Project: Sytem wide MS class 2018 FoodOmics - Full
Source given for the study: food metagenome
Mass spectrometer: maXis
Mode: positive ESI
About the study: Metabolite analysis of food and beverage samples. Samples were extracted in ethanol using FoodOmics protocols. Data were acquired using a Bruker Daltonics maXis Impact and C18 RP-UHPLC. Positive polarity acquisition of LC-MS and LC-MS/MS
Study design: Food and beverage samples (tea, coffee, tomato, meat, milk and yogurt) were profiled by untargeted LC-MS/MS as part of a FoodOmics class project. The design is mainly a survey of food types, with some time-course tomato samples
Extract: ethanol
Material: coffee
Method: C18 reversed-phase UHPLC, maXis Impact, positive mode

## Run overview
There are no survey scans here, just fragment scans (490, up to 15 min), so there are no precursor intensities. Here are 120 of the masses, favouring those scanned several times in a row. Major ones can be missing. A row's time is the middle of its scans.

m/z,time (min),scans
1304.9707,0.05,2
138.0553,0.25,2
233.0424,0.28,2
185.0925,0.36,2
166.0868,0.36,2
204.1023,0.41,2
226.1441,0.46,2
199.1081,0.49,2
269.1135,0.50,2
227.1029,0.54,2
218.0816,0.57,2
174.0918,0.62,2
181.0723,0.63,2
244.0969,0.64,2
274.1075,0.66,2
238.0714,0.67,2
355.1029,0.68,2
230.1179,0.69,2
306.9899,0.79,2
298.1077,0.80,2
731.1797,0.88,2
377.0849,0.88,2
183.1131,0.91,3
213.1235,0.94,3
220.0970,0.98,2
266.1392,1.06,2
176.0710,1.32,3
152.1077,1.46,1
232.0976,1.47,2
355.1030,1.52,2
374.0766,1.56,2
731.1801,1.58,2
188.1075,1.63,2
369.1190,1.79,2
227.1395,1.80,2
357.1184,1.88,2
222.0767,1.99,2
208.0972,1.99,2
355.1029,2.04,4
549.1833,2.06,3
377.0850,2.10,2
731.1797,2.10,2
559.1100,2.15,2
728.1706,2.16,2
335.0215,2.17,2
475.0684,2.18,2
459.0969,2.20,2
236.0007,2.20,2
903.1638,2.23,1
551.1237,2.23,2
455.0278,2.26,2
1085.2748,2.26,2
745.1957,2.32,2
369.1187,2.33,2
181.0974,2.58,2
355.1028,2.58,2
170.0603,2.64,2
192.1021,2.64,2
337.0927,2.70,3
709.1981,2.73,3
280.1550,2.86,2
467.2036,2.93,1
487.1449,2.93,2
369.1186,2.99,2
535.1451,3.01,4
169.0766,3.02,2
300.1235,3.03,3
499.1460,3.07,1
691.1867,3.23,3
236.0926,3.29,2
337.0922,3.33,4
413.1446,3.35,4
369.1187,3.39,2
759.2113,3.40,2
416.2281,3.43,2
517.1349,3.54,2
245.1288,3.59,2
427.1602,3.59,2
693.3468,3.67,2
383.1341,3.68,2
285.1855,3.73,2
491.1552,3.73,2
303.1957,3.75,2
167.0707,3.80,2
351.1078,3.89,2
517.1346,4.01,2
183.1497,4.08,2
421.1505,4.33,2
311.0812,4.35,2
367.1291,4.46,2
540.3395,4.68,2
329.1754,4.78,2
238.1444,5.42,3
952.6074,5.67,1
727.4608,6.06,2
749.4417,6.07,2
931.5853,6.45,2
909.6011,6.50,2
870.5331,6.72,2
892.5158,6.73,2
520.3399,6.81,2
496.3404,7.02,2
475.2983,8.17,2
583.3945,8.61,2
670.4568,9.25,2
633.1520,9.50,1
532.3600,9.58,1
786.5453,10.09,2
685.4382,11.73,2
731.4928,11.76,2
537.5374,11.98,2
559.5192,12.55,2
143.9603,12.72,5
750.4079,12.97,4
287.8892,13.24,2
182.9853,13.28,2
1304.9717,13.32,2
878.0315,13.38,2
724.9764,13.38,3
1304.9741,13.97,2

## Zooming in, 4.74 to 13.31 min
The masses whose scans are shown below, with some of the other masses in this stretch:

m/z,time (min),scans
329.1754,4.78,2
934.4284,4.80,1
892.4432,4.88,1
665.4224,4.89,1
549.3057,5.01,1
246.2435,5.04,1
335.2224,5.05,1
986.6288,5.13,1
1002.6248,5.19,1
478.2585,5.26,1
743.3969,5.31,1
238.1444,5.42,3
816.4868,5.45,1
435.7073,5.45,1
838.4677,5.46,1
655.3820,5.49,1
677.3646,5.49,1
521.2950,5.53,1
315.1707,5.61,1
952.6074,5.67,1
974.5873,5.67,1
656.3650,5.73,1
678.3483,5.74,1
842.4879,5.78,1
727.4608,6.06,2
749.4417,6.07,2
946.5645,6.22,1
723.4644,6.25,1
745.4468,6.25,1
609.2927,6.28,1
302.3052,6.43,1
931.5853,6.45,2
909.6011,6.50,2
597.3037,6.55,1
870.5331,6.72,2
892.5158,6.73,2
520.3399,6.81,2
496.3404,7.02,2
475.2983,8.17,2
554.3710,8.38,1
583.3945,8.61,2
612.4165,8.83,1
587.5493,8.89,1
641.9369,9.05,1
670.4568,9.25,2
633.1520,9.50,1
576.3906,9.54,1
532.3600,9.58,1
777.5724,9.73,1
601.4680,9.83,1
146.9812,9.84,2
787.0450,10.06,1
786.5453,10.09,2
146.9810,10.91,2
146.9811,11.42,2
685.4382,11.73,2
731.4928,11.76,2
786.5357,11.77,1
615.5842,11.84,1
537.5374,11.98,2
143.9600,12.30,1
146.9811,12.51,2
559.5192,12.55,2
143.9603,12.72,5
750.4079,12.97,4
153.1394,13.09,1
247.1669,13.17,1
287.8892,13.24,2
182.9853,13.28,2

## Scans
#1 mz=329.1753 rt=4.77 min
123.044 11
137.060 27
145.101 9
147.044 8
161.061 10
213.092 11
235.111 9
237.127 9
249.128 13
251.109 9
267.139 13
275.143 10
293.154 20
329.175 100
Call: Composition C20H25O4+; not identified further. Confidence 0.99.
Peak assignments:
- 123.044 = C7H7O2+
- 137.060 = C8H9O2+
- 145.101 = C11H13+
- 147.044 = C9H7O2+
- 161.061 = C10H9O2+
- 213.092 = C14H13O2+
- 235.111 = C17H15O+
- 249.128 = C18H17O+
- 267.139 = C18H19O2+
- 275.143 = C20H19O+
- 293.154 = C20H21O2+
- 329.175 = precursor

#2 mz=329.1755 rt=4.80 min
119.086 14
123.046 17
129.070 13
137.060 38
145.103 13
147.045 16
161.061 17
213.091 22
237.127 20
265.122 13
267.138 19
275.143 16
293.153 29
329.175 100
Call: Composition C20H25O4+; not identified further. Confidence 0.99.
Peak assignments:
- 119.086 = C9H11+
- 129.070 = C10H9+
- 137.060 = C8H9O2+
- 147.045 = C9H7O2+
- 161.061 = C10H9O2+
- 213.091 = C14H13O2+
- 237.127 = C17H17O+
- 265.122 = C18H17O2+
- 267.138 = C18H19O2+
- 275.143 = C20H19O+
- 293.153 = C20H21O2+
- 329.175 = precursor

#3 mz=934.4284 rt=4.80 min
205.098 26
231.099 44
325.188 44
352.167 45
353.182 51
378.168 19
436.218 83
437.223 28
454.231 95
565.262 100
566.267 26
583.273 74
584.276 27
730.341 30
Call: Ion formula probably C45H60N9O13+. Confidence 0.65.
Peak assignments:
- 205.098 = C11H13N2O2+
- 352.167 = C20H22N3O3+

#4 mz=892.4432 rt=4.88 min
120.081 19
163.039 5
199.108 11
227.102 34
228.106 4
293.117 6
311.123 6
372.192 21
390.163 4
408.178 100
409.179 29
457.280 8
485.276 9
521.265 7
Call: Ion C45H62N7O12+, likely [M+H]+ of C45H61N7O12; structure open. Confidence 0.78.
Peak assignments:
- 120.081 = C8H10N+
- 199.108 = C9H15N2O3+
- 293.117 = C19H17O3+

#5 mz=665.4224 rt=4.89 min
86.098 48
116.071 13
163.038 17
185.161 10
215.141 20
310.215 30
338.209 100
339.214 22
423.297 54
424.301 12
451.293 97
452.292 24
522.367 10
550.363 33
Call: Ion C33H57N6O8+, likely [M+H]+ of C33H56N6O8; structure open. Confidence 0.96.
Peak assignments:
- 116.071 = C5H10NO2+
- 215.141 = C10H19N2O3+
- 338.209 = C17H28N3O4+
- 451.293 = C23H39N4O5+
- 452.292 = C29H40O4+•
- 522.367 = C27H48N5O5+

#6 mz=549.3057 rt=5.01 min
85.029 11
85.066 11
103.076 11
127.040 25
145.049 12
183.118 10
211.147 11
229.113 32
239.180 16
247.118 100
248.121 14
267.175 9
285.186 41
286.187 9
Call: Composition C30H45O9+; not identified further. Confidence 0.98. Class: Prenol lipids.
Candidates for C30H46O10 [M+H-H2O]+, with the chance of each:
- C=C1C2CCC3C4(C)CC(OC5OC(CO)C(O)C(O)C5OC(=O)CC(C)C)CC(C(=O)O)C4CCC3(C2)C1O, p=0.08
- C=C1C2CCC3C4(C)CC(OC5OC(COC(=O)CC(C)C)C(O)C(O)C5O)CC(C(=O)O)C4CCC3(C2)C1O, p=0.06
- not listed, p=0.86
Peak assignments:
- 85.029 = C4H5O2+
- 103.076 = C5H11O2+
- 127.040 = C6H7O3+
- 145.049 = C6H9O4+
- 239.180 = C18H23+
- 247.118 = C11H19O6+
- 267.175 = C19H23O+
- 285.186 = C19H25O2+

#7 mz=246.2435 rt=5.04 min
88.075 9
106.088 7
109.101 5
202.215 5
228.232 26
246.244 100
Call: Composition C14H32NO2+; not identified further. Confidence 1.00.
Candidates, with the chance of each:
- 2-[decyl(2-hydroxyethyl)amino]ethanol, CCCCCCCCCCN(CCO)CCO as [M+H]+, p=0.16
- Myristic acid, CCCCCCCCCCCCCC(=O)O as [M+NH4]+, p=0.06
- not listed, p=0.78
Peak assignments:
- 88.075 = C4H10NO+
- 109.101 = C8H13+
- 228.232 = C14H30NO+
- 246.244 = precursor

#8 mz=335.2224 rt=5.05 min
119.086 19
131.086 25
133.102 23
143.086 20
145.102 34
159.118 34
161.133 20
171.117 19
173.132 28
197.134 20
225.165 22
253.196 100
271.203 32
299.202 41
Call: Ion C20H31O4+, likely [M+H]+ of C20H30O4; structure open. Confidence 0.90.
Peak assignments:
- 119.086 = C9H11+
- 131.086 = C10H11+
- 133.102 = C10H13+
- 143.086 = C11H11+
- 145.102 = C11H13+
- 159.118 = C12H15+
- 161.133 = C12H17+
- 171.117 = C13H15+
- 173.132 = C13H17+
- 225.165 = C17H21+
- 253.196 = C19H25+
- 299.202 = C20H27O2+

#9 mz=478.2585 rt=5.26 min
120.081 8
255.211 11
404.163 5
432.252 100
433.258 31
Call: Precursor loses CH2O2 to 432.252. Small ions: 120.081 C8H10N+.

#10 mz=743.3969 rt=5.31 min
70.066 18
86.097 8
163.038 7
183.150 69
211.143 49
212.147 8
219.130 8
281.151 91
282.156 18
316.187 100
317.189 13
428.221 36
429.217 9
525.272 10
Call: Formula C39H48F2N10O3 ([M+H]+), rings plus double bonds: 20. No structure assigned.
Peak assignments:
- 86.097 = C5H12N+
- 183.150 = C10H19N2O+
- 219.130 = C13H16FN2+
- 281.151 = C15H17N6+
- 316.187 = C20H24F2N+

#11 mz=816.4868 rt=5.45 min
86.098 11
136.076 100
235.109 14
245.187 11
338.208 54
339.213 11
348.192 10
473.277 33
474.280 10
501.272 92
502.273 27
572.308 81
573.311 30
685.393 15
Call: Ion C41H66N7O10+, likely [M+H]+ of C41H65N7O10; structure open. Confidence 0.75.
Peak assignments:
- 136.076 = C8H10NO+
- 235.109 = C12H15N2O3+
- 245.187 = C12H25N2O3+
- 348.192 = C18H26N3O4+
- 685.393 = C35H53N6O8+

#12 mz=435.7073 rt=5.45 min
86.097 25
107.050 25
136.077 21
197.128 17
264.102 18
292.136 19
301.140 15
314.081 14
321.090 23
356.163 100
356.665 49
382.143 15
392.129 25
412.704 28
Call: Small ions: 136.077 C8H10NO+, 107.050 C7H7O+, 86.097 C5H12N+. Commonly read as 136.077 (tyrosine immonium), 86.097 (leucine or isoleucine immonium), though other structures fit.

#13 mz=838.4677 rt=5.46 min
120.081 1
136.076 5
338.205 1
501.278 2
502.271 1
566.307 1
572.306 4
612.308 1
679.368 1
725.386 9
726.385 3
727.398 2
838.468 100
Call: Elutes with scan 11, and together they fit one molecule, C41H65N7O10, as [M+H]+ there and [M+Na]+ here. That would make the ion C41H65N7NaO10+.
Peak assignments:
- 120.081 = C8H10N+
- 136.076 = C8H10NO+
- 725.386 = C35H54N6NaO9+
- 838.468 = precursor

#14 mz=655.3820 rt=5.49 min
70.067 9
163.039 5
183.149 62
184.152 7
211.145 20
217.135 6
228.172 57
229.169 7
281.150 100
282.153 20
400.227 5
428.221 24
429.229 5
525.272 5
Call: Ion C34H51N6O7+, likely [M+H]+ of C34H50N6O7; structure open. Confidence 0.86.
Peak assignments:
- 183.149 = C10H19N2O+
- 211.145 = C11H19N2O2+
- 217.135 = C13H17N2O+
- 228.172 = C11H22N3O2+
- 281.150 = C14H21N2O4+
- 429.229 = C25H33O6+
- 525.272 = C28H37N4O6+

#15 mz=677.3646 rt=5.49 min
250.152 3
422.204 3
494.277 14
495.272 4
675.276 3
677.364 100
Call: Appears at about the same time as scan 14, and together they fit one molecule, C34H50N6O7, as [M+H]+ there and [M+Na]+ here. So this ion is probably C34H50N6NaO7+.
Peak assignments:
- 250.152 = C8H20N5O4+
- 677.364 = precursor

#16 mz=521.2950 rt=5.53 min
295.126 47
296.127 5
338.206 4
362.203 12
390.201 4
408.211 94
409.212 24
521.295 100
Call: Ion C24H42N4NaO7+, likely [M+Na]+ of C24H42N4O7; structure open. Confidence 0.94. Class: Carboxylic acids and derivatives.
Peak assignments:
- 295.126 = C9H19N4O7+
- 338.206 = C15H29N3NaO4+
- 390.201 = C18H29N3NaO5+
- 408.211 = C18H31N3NaO6+
- 521.295 = precursor

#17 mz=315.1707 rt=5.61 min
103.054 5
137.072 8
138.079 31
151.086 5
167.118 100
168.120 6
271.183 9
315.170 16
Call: Ion formula probably C18H23N2O3+. Confidence 0.59.
Peak assignments:
- 103.054 = C8H7+
- 138.079 = C7H10N2O+•
- 151.086 = C8H11N2O+
- 167.118 = C9H15N2O+
- 315.170 = precursor

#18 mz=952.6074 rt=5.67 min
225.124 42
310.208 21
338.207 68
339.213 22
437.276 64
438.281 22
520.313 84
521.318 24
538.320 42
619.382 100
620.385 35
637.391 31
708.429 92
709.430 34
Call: Ion formula probably C46H82N9O12+. Confidence 0.54.
Peak assignments:
- 225.124 = C11H17N2O3+
- 310.208 = C11H28N5O5+
- 338.207 = C13H24N9O2+
- 538.320 = C21H44N7O9+

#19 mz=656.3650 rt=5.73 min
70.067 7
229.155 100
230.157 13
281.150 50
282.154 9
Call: Ion formula probably C34H50N5O8+. Confidence 0.61.
Peak assignments:
- 229.155 = C11H21N2O3+
- 281.150 = C14H21N2O4+

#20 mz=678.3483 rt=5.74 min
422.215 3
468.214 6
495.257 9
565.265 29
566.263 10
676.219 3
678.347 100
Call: Ion formula probably C34H49N5NaO8+. Confidence 0.60.
Peak assignments:
- 565.265 = C28H38N4NaO7+
- 678.347 = precursor

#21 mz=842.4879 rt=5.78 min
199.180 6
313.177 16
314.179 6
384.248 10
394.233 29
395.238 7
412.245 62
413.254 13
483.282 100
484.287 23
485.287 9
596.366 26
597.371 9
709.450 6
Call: Ion formula probably C39H68N7O13+. Confidence 0.67.
Peak assignments:
- 199.180 = C11H23N2O+
- 412.245 = C20H34N3O6+

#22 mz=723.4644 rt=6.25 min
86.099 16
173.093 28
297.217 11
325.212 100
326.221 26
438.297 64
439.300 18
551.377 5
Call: Ion C36H63N6O9+, likely [M+H]+ of C36H62N6O9; structure open. Confidence 0.71.
Peak assignments:
- 173.093 = C7H13N2O3+
- 297.217 = C16H29N2O3+
- 325.212 = C17H29N2O4+
- 438.297 = C23H40N3O5+

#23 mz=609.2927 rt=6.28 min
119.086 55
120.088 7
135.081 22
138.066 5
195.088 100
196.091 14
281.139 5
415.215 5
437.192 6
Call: Small ions: 138.066 C6H8N3O+, 135.081 C9H11O+, 119.086 C9H11+.

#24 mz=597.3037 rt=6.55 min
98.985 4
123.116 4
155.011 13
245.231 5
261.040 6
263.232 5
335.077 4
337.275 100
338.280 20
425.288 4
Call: Tentatively the lipid LPI 18:2 (C27H49O12P, [M+H]+). Confidence 0.66.
Peak assignments:
- 98.985 = H4O4P+
- 123.116 = C9H15+
- 155.011 = C3H8O5P+
- 261.040 = C13H9O6+
- 337.275 = C21H37O3+

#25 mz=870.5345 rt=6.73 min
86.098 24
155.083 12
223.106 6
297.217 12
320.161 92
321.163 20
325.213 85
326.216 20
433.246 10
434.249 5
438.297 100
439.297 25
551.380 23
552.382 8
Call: Ion formula probably C45H72N7O10+. Confidence 0.64.
Peak assignments:
- 86.098 = C5H12N+
- 155.083 = C7H11N2O2+
- 297.217 = C16H29N2O3+
- 320.161 = C16H22N3O4+
- 439.297 = C27H39N2O3+

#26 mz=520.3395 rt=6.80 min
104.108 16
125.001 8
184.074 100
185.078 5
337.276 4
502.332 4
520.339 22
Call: Fragments are those of a lysophosphatidylcholine. Mass fits LPC 18:2, C26H50NO7P, as [M+H]+.
Peak assignments:
- 104.108 = C5H14NO+
- 125.001 = C2H6O4P+
- 184.074 = C5H15NO4P+
- 337.276 = C21H37O3+
- 502.332 = C26H49NO6P+
- 520.339 = precursor

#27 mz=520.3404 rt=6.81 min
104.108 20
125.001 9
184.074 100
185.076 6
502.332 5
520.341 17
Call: LPC 18:2, C26H50NO7P, [M+H]+; lysophosphatidylcholine by its class-specific fragments.
Peak assignments:
- 104.108 = C5H14NO+
- 184.074 = C5H15NO4P+
- 502.332 = C26H49NO6P+
- 520.341 = precursor

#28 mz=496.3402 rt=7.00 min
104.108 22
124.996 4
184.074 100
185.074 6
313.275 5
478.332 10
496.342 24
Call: Lipid: LPC 16:0 (C24H50NO7P, [M+H]+).
Peak assignments:
- 104.108 = C5H14NO+
- 184.074 = C5H15NO4P+
- 313.275 = C19H37O3+
- 478.332 = C24H49NO6P+
- 496.342 = precursor

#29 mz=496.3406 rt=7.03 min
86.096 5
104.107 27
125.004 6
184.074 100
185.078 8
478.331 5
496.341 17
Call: Level 3: LPC 16:0 | C24H50NO7P | [M+H]+.
Peak assignments:
- 86.096 = C5H12N+
- 104.107 = C5H14NO+
- 184.074 = C5H15NO4P+
- 478.331 = C24H49NO6P+
- 496.341 = precursor

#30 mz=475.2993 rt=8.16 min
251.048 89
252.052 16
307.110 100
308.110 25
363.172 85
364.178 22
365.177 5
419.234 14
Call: Ion C28H44O4P+, likely [M+H]+ of C28H43O4P; structure open. Confidence 0.90. Class: Organic phosphoric acids and derivatives.
Peak assignments:
- 251.048 = C12H12O4P+
- 307.110 = C16H20O4P+
- 363.172 = C20H28O4P+

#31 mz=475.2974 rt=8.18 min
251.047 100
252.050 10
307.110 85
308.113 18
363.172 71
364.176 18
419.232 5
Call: Ion C28H44O4P+, likely [M+H]+ of C28H43O4P; structure open. Confidence 0.90. Class: Organic phosphoric acids and derivatives.
Peak assignments:
- 251.047 = C12H12O4P+
- 307.110 = C16H20O4P+
- 363.172 = C20H28O4P+

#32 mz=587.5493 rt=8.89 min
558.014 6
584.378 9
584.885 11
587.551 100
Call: Composition C36H72N2NaO2+; not identified further. This ion alone may not settle the call.

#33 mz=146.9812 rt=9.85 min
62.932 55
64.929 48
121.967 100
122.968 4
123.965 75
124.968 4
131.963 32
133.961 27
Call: Likely inorganic or metal-containing ion. Confidence 0.80.

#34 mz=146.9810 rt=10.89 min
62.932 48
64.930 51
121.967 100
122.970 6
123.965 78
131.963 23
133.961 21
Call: Likely inorganic or metal-containing ion. Confidence 0.80.

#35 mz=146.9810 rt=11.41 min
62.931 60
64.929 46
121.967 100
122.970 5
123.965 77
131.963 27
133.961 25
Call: Likely inorganic or metal-containing ion. Confidence 0.80.

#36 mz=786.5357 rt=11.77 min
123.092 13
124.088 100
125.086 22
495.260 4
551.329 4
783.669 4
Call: Small ions: 124.088 C6H10N3+, 123.092 C7H11N2+.

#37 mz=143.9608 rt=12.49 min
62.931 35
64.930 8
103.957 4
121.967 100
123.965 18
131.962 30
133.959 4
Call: Likely inorganic or metal-containing ion. Confidence 0.80.

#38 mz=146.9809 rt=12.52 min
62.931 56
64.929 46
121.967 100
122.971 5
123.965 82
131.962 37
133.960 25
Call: Likely inorganic or metal-containing ion. Confidence 0.80.

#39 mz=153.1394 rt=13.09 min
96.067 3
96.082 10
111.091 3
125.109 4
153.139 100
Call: Ion formula probably C9H17N2+. Confidence 0.85. Class: Azepanes. This scan alone may not settle the call.
Peak assignments:
- 96.082 = C6H10N+
- 111.091 = C6H11N2+
- 153.139 = precursor

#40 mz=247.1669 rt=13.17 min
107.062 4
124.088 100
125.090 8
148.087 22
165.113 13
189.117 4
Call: Ion formula probably C12H19N6+. Confidence 0.74.
Peak assignments:
- 107.062 = C6H7N2+
- 124.088 = C6H10N3+
- 148.087 = C8H10N3+
- 165.113 = C8H13N4+

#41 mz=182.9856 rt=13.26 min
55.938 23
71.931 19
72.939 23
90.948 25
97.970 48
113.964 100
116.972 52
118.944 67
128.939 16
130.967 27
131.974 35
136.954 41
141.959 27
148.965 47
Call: Likely inorganic or metal-containing ion. Confidence 0.80.

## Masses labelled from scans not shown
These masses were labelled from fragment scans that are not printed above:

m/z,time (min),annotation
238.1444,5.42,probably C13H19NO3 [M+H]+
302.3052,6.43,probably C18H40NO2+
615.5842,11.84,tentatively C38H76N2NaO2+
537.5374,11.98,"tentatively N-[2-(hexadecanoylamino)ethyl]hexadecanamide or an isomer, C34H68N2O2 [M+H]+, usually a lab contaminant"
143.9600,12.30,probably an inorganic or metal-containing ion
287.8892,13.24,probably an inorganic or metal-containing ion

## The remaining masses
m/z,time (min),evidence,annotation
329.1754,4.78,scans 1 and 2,C20H25O4+
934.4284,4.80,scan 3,tentatively C45H60N9O13+
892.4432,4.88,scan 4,probably C45H61N7O12 [M+H]+
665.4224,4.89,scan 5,probably C33H56N6O8 [M+H]+
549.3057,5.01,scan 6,C30H45O9+
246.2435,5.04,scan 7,C14H32NO2+
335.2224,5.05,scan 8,probably C20H30O4 [M+H]+
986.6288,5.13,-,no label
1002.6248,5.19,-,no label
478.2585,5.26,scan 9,no label
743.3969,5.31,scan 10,probably C39H48F2N10O3 [M+H]+
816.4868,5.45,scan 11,probably C41H65N7O10 [M+H]+
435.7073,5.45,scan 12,no label
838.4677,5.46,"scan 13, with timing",probably [M+Na]+ of the molecule that gives 816.4868 (C41H65N7O10)
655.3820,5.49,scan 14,probably C34H50N6O7 [M+H]+
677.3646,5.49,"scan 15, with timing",probably [M+Na]+ of the molecule that gives 655.3820 (C34H50N6O7)
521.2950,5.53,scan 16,probably C24H42N4O7 [M+Na]+
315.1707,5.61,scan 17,tentatively C18H23N2O3+
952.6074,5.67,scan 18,tentatively C46H82N9O12+
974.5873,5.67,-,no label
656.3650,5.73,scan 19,tentatively C34H50N5O8+
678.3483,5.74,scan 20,tentatively C34H49N5NaO8+
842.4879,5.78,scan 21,tentatively C39H68N7O13+
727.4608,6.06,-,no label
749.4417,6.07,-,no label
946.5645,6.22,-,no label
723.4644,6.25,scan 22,probably C36H62N6O9 [M+H]+
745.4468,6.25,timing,probably [M+Na]+ of the molecule that gives 723.4644 (C36H62N6O9)
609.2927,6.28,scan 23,no label
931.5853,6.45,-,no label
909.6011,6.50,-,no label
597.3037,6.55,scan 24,"tentatively LPI 18:2, C27H49O12P [M+H]+"
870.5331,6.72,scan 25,tentatively C45H72N7O10+
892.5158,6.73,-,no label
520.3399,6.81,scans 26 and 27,"LPC 18:2, C26H50NO7P [M+H]+"
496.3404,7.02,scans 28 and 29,"LPC 16:0, C24H50NO7P [M+H]+"
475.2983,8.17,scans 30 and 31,probably C28H43O4P [M+H]+
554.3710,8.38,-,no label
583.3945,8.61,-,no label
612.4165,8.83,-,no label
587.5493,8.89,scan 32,probably C36H72N2NaO2+
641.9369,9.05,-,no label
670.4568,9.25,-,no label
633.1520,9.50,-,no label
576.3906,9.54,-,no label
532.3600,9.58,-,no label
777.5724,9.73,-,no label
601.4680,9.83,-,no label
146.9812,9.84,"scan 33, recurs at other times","probably an inorganic or metal-containing ion (perhaps background, or a peak's tail)"
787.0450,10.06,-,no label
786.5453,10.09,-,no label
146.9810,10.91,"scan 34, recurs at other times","probably an inorganic or metal-containing ion (perhaps background, or a peak's tail)"
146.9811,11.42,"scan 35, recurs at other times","probably an inorganic or metal-containing ion (perhaps background, or a peak's tail)"
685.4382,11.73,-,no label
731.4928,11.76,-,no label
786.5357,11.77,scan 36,no label
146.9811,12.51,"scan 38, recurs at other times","probably an inorganic or metal-containing ion (perhaps background, or a peak's tail)"
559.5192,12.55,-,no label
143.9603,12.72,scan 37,probably an inorganic or metal-containing ion
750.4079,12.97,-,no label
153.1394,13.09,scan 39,tentatively C9H17N2+
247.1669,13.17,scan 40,tentatively C12H19N6+
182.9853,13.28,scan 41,probably an inorganic or metal-containing ion

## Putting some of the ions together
- At 5.45 min, 2 masses probably come from one molecule, C41H65N7O10: 816.4868 [M+H]+ and 838.4677 [M+Na]+.
- At 5.49 min, 2 masses probably come from one molecule, C34H50N6O7: 655.3820 [M+H]+ and 677.3646 [M+Na]+.
- At 6.25 min, 2 masses probably come from one molecule, C36H62N6O9: 723.4644 [M+H]+ and 745.4468 [M+Na]+.